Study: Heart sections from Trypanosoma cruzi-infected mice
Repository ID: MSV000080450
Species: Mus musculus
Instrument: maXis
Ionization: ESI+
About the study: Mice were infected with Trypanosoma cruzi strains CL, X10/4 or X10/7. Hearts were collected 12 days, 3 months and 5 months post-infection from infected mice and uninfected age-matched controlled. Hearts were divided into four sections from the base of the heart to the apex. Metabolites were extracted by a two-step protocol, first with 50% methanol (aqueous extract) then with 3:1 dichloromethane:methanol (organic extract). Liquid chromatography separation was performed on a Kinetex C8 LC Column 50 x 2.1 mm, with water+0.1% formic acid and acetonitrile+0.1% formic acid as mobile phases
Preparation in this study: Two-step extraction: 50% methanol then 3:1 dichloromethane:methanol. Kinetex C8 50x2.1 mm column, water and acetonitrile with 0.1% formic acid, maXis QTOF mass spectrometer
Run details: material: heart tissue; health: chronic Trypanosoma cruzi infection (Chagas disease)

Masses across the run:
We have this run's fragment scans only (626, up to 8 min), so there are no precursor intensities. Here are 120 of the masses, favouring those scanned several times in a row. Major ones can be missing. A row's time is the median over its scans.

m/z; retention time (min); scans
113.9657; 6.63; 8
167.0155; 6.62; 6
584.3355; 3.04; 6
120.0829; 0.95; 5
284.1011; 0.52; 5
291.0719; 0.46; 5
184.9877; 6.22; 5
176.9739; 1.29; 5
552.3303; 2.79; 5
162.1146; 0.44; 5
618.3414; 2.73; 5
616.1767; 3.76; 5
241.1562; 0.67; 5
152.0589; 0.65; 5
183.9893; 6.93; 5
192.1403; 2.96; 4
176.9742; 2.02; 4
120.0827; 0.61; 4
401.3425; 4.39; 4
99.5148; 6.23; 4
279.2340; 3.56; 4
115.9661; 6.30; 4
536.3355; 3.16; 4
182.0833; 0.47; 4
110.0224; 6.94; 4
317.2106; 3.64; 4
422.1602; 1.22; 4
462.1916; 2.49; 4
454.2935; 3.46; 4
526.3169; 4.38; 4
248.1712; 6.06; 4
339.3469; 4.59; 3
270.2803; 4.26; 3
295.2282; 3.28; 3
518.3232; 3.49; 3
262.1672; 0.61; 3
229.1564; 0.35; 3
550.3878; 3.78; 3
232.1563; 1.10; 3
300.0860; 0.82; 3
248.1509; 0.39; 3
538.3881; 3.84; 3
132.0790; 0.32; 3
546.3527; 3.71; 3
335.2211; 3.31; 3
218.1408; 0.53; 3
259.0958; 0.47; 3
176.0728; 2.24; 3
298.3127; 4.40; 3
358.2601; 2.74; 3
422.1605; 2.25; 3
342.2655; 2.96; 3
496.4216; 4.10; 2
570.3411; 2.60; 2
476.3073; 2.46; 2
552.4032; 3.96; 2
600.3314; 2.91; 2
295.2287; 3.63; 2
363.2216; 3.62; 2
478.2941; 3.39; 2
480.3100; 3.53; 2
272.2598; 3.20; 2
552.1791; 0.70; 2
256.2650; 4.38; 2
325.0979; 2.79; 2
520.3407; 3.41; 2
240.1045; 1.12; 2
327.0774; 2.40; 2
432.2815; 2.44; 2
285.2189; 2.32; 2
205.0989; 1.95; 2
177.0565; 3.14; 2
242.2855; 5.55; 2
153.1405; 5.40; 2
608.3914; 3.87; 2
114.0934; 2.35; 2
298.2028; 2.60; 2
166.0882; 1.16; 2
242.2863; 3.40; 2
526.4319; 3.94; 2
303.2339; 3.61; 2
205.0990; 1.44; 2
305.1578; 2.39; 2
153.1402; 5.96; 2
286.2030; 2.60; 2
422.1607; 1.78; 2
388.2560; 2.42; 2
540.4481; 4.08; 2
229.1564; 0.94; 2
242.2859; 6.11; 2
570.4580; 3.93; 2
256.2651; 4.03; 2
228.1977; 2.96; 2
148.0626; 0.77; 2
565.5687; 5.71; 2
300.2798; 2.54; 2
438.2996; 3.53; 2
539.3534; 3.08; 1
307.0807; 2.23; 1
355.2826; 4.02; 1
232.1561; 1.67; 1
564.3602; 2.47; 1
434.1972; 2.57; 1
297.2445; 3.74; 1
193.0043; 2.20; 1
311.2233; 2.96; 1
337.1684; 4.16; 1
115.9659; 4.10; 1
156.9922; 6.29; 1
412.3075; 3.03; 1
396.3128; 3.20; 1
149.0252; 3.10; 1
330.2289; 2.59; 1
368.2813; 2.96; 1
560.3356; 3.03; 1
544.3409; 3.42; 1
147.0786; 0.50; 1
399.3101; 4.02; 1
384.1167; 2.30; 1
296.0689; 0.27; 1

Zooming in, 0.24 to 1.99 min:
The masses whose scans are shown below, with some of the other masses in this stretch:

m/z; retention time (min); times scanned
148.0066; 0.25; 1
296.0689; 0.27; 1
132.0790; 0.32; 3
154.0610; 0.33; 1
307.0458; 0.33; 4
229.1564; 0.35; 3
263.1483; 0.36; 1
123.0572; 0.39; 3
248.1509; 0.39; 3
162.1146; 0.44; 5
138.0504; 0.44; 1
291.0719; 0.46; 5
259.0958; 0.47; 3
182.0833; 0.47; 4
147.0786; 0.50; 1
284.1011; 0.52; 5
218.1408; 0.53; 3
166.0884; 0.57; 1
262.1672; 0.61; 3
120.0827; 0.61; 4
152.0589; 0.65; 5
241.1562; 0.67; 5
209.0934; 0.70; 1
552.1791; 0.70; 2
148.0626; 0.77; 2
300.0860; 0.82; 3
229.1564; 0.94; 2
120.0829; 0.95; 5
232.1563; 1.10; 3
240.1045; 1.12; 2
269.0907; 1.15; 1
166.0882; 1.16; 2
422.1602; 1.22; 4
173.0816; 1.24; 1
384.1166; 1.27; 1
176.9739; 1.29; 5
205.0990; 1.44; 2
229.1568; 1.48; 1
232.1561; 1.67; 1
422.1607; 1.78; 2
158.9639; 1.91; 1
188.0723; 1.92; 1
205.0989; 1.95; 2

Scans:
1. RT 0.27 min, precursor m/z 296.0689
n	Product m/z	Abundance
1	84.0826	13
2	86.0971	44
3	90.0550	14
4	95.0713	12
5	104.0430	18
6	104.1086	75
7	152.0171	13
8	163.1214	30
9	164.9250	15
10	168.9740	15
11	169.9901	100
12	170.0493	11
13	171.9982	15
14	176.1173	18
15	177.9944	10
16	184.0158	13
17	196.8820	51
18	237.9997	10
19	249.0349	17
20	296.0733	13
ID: Likely Glycero-3-phosphocholine, C[N+](C)(C)CCOP(=O)([O-])OCC(O)CO (C8H20NO6P, [M+K]+). A better scan would help confirm this.
Chance of each structure for C8H20NO6P [M+K]+:
  Glycero-3-phosphocholine, C[N+](C)(C)CCOP(=O)([O-])OCC(O)CO (75%)
  not listed (25%)
Peak assignments:
  m/z 104.1086 C5H14NO+ choline
  m/z 90.0550 C3H8NO2+
  m/z 86.0971 C5H12N+

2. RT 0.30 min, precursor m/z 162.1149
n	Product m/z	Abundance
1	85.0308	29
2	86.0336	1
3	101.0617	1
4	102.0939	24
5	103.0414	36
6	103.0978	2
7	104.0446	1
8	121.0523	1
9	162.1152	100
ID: Neutral losses: C3H9N to 103.0414, C2H4O2 to 102.0939.

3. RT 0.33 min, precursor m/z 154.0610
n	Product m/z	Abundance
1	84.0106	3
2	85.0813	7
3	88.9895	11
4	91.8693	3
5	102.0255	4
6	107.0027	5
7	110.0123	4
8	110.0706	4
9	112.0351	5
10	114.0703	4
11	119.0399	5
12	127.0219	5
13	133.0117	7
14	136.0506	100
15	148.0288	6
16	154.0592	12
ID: C6H8N3O2+; most likely C6H7N3O2 as [M+H]+. No structure assigned. A better scan would help confirm this.
Peak assignments:
  m/z 136.0506 C6H6N3O+ (loss of H2O)

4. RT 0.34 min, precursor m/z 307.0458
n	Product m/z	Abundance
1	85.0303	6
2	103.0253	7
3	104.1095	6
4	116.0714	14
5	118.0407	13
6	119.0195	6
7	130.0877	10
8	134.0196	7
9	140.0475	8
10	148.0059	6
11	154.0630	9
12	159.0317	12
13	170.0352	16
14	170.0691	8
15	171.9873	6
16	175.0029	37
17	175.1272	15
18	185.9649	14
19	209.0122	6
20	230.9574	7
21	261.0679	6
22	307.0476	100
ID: Neutral losses: C5H8O4 to 175.0029. Small ions: 130.0877 C6H12NO2+, 116.0714 C5H10NO2+.

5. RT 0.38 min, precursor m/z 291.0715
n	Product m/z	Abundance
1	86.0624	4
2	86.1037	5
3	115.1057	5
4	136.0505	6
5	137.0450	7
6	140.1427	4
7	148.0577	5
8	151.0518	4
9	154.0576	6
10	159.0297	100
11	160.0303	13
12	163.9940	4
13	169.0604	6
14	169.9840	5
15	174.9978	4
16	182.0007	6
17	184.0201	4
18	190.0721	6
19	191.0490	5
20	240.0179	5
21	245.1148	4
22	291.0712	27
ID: Tentatively Inosine, O=c1nc[nH]c2c1ncn2C1OC(CO)C(O)C1O (C10H12N4O5, [M+Na]+). Class: Purine nucleosides. A better scan would help confirm this.
Chance of each structure for C10H12N4O5 [M+Na]+:
  Inosine, O=c1nc[nH]c2c1ncn2C1OC(CO)C(O)C1O (69%)
  Allopurinol riboside, OCC1OC(n2ncc3c(O)ncnc32)C(O)C1O (4%)
  not listed (27%)
Peak assignments:
  m/z 291.0712 precursor
  m/z 169.9840 C4N3O5+
  m/z 169.0604 C7H9N2O3+
  m/z 154.0576 C4H9N3NaO2+
  m/z 136.0505 C6H6N3O+

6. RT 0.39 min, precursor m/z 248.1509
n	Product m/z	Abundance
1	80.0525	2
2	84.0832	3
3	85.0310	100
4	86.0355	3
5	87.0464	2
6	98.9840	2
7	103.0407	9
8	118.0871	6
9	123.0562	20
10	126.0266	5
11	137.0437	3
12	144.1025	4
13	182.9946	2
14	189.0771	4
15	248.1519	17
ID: Best ion formula, uncertain: C11H22NO5+. A better scan would help confirm this. Some main peaks are unassigned, so the spectrum may be mixed.

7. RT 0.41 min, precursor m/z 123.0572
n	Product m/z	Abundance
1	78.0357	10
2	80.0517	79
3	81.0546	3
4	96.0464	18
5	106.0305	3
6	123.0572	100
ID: Neutral losses: HCN to 96.0464, HNCO to 80.0517, CH3NO to 78.0357.

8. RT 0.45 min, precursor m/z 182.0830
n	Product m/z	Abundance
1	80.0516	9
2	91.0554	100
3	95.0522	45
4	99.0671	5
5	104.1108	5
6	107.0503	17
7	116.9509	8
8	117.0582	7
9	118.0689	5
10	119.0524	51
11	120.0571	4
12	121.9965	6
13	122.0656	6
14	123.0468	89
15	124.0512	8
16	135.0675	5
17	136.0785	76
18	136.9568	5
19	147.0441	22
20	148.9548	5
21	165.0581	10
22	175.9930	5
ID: [M+H]+ of Tyrosine (C9H11NO3); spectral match. NC(Cc1ccc(O)cc1)C(=O)O. Class: Carboxylic acids and derivatives.
Peak assignments:
  m/z 147.0441 C9H7O2+ (loss of H2O + NH3)
  m/z 107.0503 C7H7O+ hydroxybenzyl
  m/z 91.0554 C7H7+ benzyl/tropylium

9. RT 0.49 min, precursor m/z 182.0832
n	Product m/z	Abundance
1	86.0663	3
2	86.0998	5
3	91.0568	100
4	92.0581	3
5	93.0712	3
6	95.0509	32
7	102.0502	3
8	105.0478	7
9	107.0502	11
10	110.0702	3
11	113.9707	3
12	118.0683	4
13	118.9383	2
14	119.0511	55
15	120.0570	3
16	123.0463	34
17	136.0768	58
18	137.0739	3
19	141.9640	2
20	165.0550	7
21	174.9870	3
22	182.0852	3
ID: Ion formula C9H12NO3+; adduct and structure open. A better scan would help confirm this. Some main peaks are unassigned, so the spectrum may be mixed.

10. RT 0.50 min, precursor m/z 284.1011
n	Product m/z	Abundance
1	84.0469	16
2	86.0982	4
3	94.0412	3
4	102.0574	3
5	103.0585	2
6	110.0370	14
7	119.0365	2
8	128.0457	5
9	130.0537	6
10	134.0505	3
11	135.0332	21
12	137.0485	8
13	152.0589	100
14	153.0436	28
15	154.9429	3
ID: C10H14N5O5+; most likely C10H13N5O5 as [M+H]+. No structure assigned. Class: Purine nucleosides.
Chance of each structure for C10H13N5O5 [M+H]+:
  Guanosine, Nc1nc2c(ncn2C2OC(CO)C(O)C2O)c(=O)[nH]1 (41%)
  not listed (59%)
Peak assignments:
  m/z 128.0457 C4H6N3O2+

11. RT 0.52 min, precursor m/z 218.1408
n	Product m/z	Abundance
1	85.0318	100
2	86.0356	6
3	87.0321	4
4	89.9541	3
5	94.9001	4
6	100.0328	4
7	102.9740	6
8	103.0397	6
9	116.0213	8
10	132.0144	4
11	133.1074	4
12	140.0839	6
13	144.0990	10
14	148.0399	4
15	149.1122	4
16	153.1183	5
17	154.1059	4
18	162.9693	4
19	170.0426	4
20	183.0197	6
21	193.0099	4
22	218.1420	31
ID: Best ion formula, uncertain: C10H20NO4+. Some main peaks are unassigned, so the spectrum may be mixed.

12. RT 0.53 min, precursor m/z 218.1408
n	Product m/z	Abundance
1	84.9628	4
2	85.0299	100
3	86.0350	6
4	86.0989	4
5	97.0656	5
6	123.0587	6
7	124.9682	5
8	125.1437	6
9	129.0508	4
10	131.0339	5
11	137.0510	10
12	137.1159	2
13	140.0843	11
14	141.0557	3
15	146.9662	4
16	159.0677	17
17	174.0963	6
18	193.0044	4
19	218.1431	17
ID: Best ion formula, uncertain: C10H20NO4+.
Peak assignments:
  m/z 131.0339 C5H7O4+ (loss of C5H13N)
  m/z 97.0656 C6H9O+
  m/z 85.0299 C4H5O2+

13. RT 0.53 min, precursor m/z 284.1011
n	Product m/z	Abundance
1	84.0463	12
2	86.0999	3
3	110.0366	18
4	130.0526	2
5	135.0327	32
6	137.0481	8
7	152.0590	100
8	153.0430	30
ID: C10H14N5O5+; most likely C10H13N5O5 as [M+H]+. No structure assigned. Class: Purine nucleosides.
Chance of each structure for C10H13N5O5 [M+H]+:
  Guanosine, Nc1nc2c(ncn2C2OC(CO)C(O)C2O)c(=O)[nH]1 (42%)
  not listed (58%)

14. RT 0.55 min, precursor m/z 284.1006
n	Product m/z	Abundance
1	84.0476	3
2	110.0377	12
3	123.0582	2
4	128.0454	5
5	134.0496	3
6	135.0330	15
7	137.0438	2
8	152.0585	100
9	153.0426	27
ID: C10H14N5O5+; most likely C10H13N5O5 as [M+H]+. No structure assigned. Class: Purine nucleosides.
Chance of each structure for C10H13N5O5 [M+H]+:
  Guanosine, Nc1nc2c(ncn2C2OC(CO)C(O)C2O)c(=O)[nH]1 (43%)
  not listed (57%)
Peak assignments:
  m/z 128.0454 C4H6N3O2+

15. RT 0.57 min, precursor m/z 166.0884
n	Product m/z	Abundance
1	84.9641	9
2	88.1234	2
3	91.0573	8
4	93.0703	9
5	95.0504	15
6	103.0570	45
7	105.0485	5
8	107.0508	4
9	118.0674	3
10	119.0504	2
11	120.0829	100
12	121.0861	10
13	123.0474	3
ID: Formula candidates: C6H16NO2S+, score 0.10. Neutral losses: CH2O2 to 120.0829. Small ions: 93.0703 C7H9+.

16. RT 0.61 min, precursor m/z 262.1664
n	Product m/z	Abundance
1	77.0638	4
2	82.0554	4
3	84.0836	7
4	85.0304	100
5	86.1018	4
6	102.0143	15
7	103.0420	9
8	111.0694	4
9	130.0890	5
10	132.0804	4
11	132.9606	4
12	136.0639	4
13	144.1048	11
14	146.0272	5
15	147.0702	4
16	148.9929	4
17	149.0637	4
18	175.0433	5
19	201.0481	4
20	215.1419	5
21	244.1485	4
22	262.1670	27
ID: Ion formula C12H24NO5+; adduct and structure open. A better scan would help confirm this. Some main peaks are unassigned, so the spectrum may be mixed.

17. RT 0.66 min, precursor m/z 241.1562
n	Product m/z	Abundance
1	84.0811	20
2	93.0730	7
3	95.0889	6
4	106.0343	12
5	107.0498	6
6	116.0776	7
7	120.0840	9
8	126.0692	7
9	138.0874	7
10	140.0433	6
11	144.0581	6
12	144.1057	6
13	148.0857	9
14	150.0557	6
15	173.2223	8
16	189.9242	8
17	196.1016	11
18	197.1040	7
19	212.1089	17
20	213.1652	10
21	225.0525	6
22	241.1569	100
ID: Best ion formula, uncertain: C12H21N2O3+. A better scan would help confirm this.

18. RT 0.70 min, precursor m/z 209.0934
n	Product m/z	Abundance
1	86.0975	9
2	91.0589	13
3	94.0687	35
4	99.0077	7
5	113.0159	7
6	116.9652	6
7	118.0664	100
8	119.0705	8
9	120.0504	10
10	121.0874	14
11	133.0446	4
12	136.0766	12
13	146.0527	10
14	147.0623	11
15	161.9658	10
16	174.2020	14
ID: C10H13N2O3+; most likely C10H12N2O3 as [M+H]+. No structure assigned.
Peak assignments:
  m/z 136.0766 C8H10NO+ (loss of C2H3NO2)
  m/z 118.0664 C8H8N+ (loss of C2H5NO3)
  m/z 99.0077 C4H3O3+

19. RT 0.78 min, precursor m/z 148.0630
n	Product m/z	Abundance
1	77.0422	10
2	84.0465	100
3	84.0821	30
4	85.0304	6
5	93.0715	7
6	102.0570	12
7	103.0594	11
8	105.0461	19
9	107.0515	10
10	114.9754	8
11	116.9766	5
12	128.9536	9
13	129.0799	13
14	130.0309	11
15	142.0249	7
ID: Neutral losses: CH2O2 to 102.0570, CH2O2 + H2O to 84.0465. Small ions: 84.0821 C5H10N+. Possible markers: 84.0821 (lysine or pipecolate immonium).

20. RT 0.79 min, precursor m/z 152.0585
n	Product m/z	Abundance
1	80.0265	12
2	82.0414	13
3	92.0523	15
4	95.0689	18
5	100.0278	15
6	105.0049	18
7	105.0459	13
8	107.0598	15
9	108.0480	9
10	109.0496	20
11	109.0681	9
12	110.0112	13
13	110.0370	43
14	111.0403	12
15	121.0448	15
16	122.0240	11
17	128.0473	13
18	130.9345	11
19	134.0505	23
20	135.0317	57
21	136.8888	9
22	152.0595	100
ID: Neutral losses: NH3 to 135.0317, C3H6 to 110.0112.

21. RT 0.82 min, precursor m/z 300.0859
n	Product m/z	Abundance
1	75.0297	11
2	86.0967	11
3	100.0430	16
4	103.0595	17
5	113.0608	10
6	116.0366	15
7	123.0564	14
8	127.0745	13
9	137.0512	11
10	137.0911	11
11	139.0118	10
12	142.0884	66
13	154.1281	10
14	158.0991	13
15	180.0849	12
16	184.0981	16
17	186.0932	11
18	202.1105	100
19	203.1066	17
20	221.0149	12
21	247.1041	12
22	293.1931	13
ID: C9H19NO8P+; most likely C9H18NO8P as [M+H]+. No structure assigned. Some main peaks are unassigned, so the spectrum may be mixed.

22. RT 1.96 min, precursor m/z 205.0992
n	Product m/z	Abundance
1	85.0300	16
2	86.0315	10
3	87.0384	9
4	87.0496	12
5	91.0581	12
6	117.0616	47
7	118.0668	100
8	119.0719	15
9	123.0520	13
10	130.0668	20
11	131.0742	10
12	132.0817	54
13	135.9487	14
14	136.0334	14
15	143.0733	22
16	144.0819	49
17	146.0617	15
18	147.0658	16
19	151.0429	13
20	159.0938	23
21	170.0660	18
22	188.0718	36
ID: Ion formula C11H13N2O2+; adduct and structure open.
Chance of each structure for C11H12N2O2 [M+H]+:
  Tryptophan, NC(Cc1c[nH]c2ccccc12)C(=O)O (22%)
  not listed (78%)
Peak assignments:
  m/z 188.0718 C11H10NO2+ (loss of NH3)
  m/z 146.0617 C9H8NO+ (loss of C2H5NO)
  m/z 144.0819 C10H10N+ (loss of CH3NO2)
  m/z 132.0817 C9H10N+ (loss of C2H3NO2)
  m/z 130.0668 C9H8N+ (loss of C2H5NO2)
  m/z 118.0668 C8H8N+ (loss of C3H5NO2)
  m/z 85.0300 C4H5O2+

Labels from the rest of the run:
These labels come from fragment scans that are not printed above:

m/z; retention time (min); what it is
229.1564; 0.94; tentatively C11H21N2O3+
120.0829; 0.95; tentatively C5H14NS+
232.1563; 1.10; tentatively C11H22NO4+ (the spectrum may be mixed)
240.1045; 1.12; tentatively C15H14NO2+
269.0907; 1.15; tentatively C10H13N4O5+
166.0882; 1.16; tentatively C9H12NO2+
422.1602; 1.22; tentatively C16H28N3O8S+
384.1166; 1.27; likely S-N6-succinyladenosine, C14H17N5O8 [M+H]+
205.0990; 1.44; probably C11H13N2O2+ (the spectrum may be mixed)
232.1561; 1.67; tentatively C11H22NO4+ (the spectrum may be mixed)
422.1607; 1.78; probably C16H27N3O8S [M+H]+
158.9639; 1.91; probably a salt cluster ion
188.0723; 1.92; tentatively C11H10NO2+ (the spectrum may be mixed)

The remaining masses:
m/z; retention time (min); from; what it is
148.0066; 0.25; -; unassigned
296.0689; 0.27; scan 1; likely Glycero-3-phosphocholine, C8H20NO6P [M+K]+
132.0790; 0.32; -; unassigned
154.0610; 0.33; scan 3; probably C6H7N3O2 [M+H]+
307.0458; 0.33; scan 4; unassigned
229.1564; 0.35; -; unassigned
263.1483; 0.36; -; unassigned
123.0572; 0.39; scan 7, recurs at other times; unassigned (perhaps background, or a peak's tail)
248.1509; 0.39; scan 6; tentatively C11H22NO5+ (the spectrum may be mixed)
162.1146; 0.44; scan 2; unassigned
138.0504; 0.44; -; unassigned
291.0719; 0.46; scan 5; tentatively Inosine, C10H12N4O5 [M+Na]+
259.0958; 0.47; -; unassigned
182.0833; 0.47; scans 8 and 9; putatively Tyrosine, C9H11NO3 [M+H]+
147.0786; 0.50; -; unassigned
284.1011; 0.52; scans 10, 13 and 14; probably C10H13N5O5 [M+H]+
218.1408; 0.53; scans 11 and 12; tentatively C10H20NO4+ (the spectrum may be mixed)
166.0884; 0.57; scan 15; unassigned
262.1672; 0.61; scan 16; probably C12H24NO5+ (the spectrum may be mixed)
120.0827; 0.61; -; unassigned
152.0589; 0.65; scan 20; unassigned
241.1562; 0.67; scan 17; tentatively C12H21N2O3+
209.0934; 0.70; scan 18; probably C10H12N2O3 [M+H]+
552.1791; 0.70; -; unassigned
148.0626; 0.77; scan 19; unassigned
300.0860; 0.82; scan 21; probably C9H18NO8P [M+H]+ (the spectrum may be mixed)
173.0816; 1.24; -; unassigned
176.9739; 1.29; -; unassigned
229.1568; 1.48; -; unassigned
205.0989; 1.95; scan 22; C11H13N2O2+